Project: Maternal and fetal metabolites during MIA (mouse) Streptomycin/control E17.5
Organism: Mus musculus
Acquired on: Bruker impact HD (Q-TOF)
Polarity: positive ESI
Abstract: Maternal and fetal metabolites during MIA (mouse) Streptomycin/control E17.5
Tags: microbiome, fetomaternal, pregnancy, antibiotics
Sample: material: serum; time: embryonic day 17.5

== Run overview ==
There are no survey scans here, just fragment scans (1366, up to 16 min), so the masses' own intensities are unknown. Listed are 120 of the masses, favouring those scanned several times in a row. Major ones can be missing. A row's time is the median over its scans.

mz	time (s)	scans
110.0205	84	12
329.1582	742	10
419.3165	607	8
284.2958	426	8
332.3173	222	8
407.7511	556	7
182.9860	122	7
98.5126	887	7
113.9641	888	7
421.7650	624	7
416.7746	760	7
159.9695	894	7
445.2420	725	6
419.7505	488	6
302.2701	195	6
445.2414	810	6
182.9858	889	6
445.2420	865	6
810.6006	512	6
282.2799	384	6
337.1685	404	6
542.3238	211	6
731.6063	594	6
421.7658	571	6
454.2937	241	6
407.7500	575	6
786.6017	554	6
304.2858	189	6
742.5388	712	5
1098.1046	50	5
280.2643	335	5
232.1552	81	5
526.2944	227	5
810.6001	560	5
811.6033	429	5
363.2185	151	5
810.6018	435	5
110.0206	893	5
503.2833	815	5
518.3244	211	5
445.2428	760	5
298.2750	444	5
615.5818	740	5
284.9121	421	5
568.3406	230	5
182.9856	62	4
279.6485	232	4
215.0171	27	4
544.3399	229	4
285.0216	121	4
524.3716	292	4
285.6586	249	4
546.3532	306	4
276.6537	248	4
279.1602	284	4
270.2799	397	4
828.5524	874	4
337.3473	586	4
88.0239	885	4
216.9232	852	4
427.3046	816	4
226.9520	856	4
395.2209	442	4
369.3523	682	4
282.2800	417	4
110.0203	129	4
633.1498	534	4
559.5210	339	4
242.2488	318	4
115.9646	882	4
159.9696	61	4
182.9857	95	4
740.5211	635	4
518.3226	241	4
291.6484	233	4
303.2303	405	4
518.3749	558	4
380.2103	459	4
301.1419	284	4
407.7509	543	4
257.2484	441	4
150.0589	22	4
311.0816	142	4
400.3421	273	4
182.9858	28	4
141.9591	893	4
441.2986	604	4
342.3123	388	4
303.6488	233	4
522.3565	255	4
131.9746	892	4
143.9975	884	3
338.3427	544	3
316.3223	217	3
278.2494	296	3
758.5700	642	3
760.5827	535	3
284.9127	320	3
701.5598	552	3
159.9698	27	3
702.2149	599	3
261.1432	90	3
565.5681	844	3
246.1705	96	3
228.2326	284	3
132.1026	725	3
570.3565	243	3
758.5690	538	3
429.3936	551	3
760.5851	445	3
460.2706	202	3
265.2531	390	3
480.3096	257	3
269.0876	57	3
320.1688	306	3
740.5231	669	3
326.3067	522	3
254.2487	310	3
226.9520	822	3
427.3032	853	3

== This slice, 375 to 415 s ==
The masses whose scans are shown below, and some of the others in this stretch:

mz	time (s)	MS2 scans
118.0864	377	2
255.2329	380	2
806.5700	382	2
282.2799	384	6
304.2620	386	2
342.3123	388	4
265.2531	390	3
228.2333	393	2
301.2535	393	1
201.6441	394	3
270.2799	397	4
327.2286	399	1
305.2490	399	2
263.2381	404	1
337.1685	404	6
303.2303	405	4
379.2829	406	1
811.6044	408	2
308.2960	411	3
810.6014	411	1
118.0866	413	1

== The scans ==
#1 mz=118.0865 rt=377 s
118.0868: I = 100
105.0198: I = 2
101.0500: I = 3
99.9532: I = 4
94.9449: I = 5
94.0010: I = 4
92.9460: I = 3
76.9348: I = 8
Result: Tentative composition C5H12NO2+.

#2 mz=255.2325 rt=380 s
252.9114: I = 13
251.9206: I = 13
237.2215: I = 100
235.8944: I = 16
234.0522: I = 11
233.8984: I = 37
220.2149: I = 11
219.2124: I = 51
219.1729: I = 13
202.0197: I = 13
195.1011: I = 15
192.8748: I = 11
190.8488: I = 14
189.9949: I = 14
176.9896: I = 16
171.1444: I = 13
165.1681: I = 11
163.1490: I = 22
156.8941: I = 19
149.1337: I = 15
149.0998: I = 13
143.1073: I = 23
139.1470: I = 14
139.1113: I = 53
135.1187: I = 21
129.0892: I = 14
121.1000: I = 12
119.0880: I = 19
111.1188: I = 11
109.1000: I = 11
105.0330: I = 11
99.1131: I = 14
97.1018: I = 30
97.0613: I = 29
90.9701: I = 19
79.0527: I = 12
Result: The ion is C16H31O2+. Much of the strong signal is not assigned to this ion.

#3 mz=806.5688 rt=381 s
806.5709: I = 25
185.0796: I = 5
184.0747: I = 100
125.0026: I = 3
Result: Likely formula C46H80NO8P ([M+H]+, ion C46H81NO8P+). Estimated probability 0.91. Likely class: Glycerophospholipids.

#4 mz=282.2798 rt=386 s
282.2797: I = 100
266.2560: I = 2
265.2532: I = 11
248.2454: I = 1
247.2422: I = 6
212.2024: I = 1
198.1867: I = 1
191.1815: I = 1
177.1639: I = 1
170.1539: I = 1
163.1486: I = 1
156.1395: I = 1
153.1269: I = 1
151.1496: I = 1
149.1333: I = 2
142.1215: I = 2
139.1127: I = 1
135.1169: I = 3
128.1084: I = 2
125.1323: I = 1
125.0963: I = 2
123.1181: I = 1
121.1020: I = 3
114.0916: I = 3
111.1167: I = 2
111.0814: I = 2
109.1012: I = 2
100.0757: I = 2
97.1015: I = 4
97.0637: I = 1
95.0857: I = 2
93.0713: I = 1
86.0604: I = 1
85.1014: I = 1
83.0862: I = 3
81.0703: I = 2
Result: The ion is C18H36NO+. Estimated probability 1.00. Likely class: Fatty Acyls.
Peaks: 282.2797 C18H36NO+ (precursor); 265.2532 C18H33O+ loss of NH3; 247.2422 C18H31+ loss of H2O + NH3; 212.2024 C13H26NO+ loss of C5H10; 198.1867 C12H24NO+ loss of C6H12; 170.1539 C10H20NO+; 156.1395 C9H18NO+; 153.1269 C10H17O+; 151.1496 C11H19+; 149.1333 C11H17+; 139.1127 C9H15O+; 135.1169 C10H15+; 128.1084 C7H14NO+; 125.1323 C9H17+; 125.0963 C8H13O+; 123.1181 C9H15+; 121.1020 C9H13+; 114.0916 C6H12NO+; 111.1167 C8H15+; 111.0814 C7H11O+; 109.1012 C8H13+; 100.0757 C5H10NO+; 97.1015 C7H13+; 95.0857 C7H11+; 93.0713 C7H9+; 86.0604 C4H8NO+; 85.1014 C6H13+; 83.0862 C6H11+; 81.0703 C6H9+

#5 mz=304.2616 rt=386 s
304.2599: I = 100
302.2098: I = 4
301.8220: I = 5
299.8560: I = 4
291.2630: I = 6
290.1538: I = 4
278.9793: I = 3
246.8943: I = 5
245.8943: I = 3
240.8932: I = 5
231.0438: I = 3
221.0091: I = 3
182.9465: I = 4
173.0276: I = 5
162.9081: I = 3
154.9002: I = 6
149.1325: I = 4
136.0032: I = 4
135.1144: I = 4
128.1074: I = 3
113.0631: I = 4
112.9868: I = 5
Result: The ion is C18H35NNaO+. Another ion of the same compound would help confirm this.

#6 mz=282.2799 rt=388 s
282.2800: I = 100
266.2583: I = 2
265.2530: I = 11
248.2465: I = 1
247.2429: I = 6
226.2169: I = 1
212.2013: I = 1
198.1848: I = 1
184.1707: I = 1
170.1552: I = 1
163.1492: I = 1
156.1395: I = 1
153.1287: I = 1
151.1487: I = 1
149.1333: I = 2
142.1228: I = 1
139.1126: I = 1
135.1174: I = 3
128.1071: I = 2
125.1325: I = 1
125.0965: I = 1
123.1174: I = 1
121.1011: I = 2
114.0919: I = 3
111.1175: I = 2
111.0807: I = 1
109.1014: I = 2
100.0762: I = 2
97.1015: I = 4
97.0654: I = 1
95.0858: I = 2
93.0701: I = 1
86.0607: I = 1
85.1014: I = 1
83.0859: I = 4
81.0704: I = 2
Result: The ion is C18H36NO+. Estimated probability 0.99. Likely class: Fatty Acyls.
Peaks: 282.2800 C18H36NO+ (precursor); 265.2530 C18H33O+ loss of NH3; 247.2429 C18H31+ loss of H2O + NH3; 226.2169 C14H28NO+ loss of C4H8; 212.2013 C13H26NO+ loss of C5H10; 198.1848 C12H24NO+ loss of C6H12; 184.1707 C11H22NO+ loss of C7H14; 170.1552 C10H20NO+; 156.1395 C9H18NO+; 153.1287 C10H17O+; 151.1487 C11H19+; 149.1333 C11H17+; 142.1228 C8H16NO+; 139.1126 C9H15O+; 135.1174 C10H15+; 128.1071 C7H14NO+; 125.1325 C9H17+; 125.0965 C8H13O+; 123.1174 C9H15+; 121.1011 C9H13+; 114.0919 C6H12NO+; 111.1175 C8H15+; 111.0807 C7H11O+; 109.1014 C8H13+; 100.0762 C5H10NO+; 97.1015 C7H13+; 97.0654 C6H9O+; 95.0858 C7H11+; 93.0701 C7H9+; 86.0607 C4H8NO+; 85.1014 C6H13+; 83.0859 C6H11+; 81.0704 C6H9+

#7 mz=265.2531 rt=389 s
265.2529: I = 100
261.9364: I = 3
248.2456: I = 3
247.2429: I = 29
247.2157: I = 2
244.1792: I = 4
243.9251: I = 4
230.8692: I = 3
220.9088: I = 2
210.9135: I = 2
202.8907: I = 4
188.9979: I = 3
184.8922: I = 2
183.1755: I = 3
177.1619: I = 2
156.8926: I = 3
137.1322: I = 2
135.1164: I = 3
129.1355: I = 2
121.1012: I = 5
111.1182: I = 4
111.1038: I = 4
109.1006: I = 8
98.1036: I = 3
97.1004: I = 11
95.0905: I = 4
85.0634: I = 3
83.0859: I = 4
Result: The ion is C18H33O+. Estimated probability 1.00.
Peaks: 265.2529 C18H33O+ (precursor); 247.2429 C18H31+ loss of H2O; 183.1755 C12H23O+ loss of C6H10; 137.1322 C10H17+; 135.1164 C10H15+; 121.1012 C9H13+; 111.1182 C8H15+; 109.1006 C8H13+; 97.1004 C7H13+; 83.0859 C6H11+

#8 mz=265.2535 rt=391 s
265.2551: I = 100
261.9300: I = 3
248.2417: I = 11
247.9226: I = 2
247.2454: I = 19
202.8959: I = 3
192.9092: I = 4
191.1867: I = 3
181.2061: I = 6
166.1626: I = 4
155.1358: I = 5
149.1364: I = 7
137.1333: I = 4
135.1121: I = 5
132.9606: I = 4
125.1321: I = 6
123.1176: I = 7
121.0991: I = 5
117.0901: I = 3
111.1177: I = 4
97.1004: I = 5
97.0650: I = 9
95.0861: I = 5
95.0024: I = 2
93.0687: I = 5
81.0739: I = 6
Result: The ion is C18H33O+.

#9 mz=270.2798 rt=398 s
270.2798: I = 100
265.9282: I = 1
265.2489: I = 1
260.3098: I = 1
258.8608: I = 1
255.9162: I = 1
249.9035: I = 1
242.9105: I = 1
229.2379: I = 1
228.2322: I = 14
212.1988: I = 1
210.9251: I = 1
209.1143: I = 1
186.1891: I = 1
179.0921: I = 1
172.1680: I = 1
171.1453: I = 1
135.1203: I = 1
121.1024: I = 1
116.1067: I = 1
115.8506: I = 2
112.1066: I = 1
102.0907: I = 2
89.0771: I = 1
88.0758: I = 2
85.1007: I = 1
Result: Likely formula C17H35NO ([M+H]+, ion C17H36NO+). Estimated probability 0.97.
Peaks: 270.2798 C17H36NO+ (precursor); 228.2322 C14H30NO+ loss of C3H6; 121.1024 C9H13+; 116.1067 C6H14NO+; 102.0907 C5H12NO+; 88.0758 C4H10NO+; 85.1007 C6H13+
Candidates for C17H35NO [M+H]+, with the chance of each: N-propyltetradecanamide, CCCCCCCCCCCCCC(=O)NCCC 6%; N-dodecylpentanamide, CCCCCCCCCCCCNC(=O)CCCC 4%; none of these 90%

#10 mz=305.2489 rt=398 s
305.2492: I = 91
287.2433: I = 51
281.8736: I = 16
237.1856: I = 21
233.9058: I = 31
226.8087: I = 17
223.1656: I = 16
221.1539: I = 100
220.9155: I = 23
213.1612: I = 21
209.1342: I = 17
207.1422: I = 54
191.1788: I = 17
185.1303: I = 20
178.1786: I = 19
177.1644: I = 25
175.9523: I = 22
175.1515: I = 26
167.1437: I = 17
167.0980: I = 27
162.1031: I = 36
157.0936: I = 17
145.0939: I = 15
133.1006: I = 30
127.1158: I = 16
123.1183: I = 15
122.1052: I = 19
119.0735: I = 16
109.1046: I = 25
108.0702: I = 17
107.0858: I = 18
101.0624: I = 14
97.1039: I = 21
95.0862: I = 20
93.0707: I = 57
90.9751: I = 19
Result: The ion is C20H33O2+.

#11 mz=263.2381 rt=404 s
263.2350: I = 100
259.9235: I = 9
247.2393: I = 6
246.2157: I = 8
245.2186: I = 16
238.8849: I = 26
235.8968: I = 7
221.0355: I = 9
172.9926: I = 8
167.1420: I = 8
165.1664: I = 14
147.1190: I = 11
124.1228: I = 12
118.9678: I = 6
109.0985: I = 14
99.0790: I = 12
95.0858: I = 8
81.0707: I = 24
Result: No confident formula. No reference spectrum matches.

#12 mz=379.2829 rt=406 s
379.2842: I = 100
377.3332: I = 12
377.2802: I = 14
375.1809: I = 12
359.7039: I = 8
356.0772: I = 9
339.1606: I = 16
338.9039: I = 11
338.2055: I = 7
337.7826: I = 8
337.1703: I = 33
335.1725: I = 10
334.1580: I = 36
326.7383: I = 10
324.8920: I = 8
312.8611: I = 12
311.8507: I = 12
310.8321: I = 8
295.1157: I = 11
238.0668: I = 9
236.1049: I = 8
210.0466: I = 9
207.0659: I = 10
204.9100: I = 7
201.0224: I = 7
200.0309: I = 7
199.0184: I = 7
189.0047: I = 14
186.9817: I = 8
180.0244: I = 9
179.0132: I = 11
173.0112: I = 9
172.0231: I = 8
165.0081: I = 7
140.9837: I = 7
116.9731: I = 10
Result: Tentative composition C21H40NaO4+. Another ion of the same compound would help confirm this. Much of the strong signal is not assigned to this ion.

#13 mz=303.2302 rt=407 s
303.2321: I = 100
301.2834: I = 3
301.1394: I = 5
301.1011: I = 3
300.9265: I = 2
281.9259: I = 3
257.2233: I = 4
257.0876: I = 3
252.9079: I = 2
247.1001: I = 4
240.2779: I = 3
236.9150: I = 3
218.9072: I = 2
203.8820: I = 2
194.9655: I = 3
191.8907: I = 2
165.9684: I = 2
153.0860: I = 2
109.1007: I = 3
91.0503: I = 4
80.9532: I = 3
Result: The ion is C18H32NaO2+. Another ion of the same compound would help confirm this.

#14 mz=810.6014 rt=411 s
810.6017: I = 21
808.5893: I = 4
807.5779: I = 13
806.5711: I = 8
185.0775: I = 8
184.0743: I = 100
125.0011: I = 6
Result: phosphatidylcholine; PC 38:4; C46H84NO8P; [M+H]+.
Peaks: 810.6017 C46H85NO8P+ (precursor); 184.0743 C5H15NO4P+; 125.0011 C2H6O4P+

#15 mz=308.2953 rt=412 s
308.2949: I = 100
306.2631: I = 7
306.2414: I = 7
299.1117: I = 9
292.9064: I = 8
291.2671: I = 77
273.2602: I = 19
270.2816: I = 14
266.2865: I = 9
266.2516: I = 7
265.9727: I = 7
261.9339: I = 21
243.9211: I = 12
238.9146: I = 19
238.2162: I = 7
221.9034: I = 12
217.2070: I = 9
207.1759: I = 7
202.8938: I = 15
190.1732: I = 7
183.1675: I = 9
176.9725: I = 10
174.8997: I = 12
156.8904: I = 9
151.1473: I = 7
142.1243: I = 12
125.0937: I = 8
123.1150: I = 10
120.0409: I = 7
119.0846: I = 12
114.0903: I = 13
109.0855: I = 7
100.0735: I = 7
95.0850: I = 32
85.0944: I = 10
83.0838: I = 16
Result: A weak lead: FA 20:2 amide, C20H37NO, [M+H]+. Estimated probability 0.58.
Peaks: 308.2949 C20H38NO+ (precursor); 291.2671 C20H35O+ loss of NH3; 273.2602 C20H33+ loss of H2O + NH3; 270.2816 C17H36NO+ loss of C3H2; 266.2865 C18H36N+ loss of C2H2O; 238.2162 C15H28NO+ loss of C5H10; 207.1759 C14H23O+; 151.1473 C11H19+; 142.1243 C8H16NO+; 119.0846 C9H11+; 114.0903 C6H12NO+; 95.0850 C7H11+

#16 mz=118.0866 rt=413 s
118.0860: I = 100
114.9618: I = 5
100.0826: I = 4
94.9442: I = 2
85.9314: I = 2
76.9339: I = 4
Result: The ion is C5H12NO2+.

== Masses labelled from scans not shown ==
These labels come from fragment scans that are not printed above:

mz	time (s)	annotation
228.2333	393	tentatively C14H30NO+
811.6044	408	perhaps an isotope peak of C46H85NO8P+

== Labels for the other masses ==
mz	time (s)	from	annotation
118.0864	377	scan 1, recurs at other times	tentatively C5H12NO2+ (perhaps background, or a peak's tail)
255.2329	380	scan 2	probably C16H31O2+ (the spectrum may be mixed)
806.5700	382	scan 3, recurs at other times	probably C46H80NO8P [M+H]+ (perhaps background, or a peak's tail)
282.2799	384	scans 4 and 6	C18H36NO+
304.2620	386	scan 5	probably C18H35NNaO+
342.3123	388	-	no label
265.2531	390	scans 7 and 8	C18H33O+
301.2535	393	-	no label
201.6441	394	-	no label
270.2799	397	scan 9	probably C17H35NO [M+H]+
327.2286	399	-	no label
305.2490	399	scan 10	probably C20H33O2+
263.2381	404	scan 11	no label
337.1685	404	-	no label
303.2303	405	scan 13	probably C18H32NaO2+
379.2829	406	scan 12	tentatively C21H40NaO4+ (the spectrum may be mixed)
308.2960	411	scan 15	tentatively FA 20:2 amide, C20H37NO [M+H]+
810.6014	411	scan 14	PC 38:4, C46H84NO8P [M+H]+
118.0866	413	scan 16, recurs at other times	probably C5H12NO2+ (perhaps background, or a peak's tail)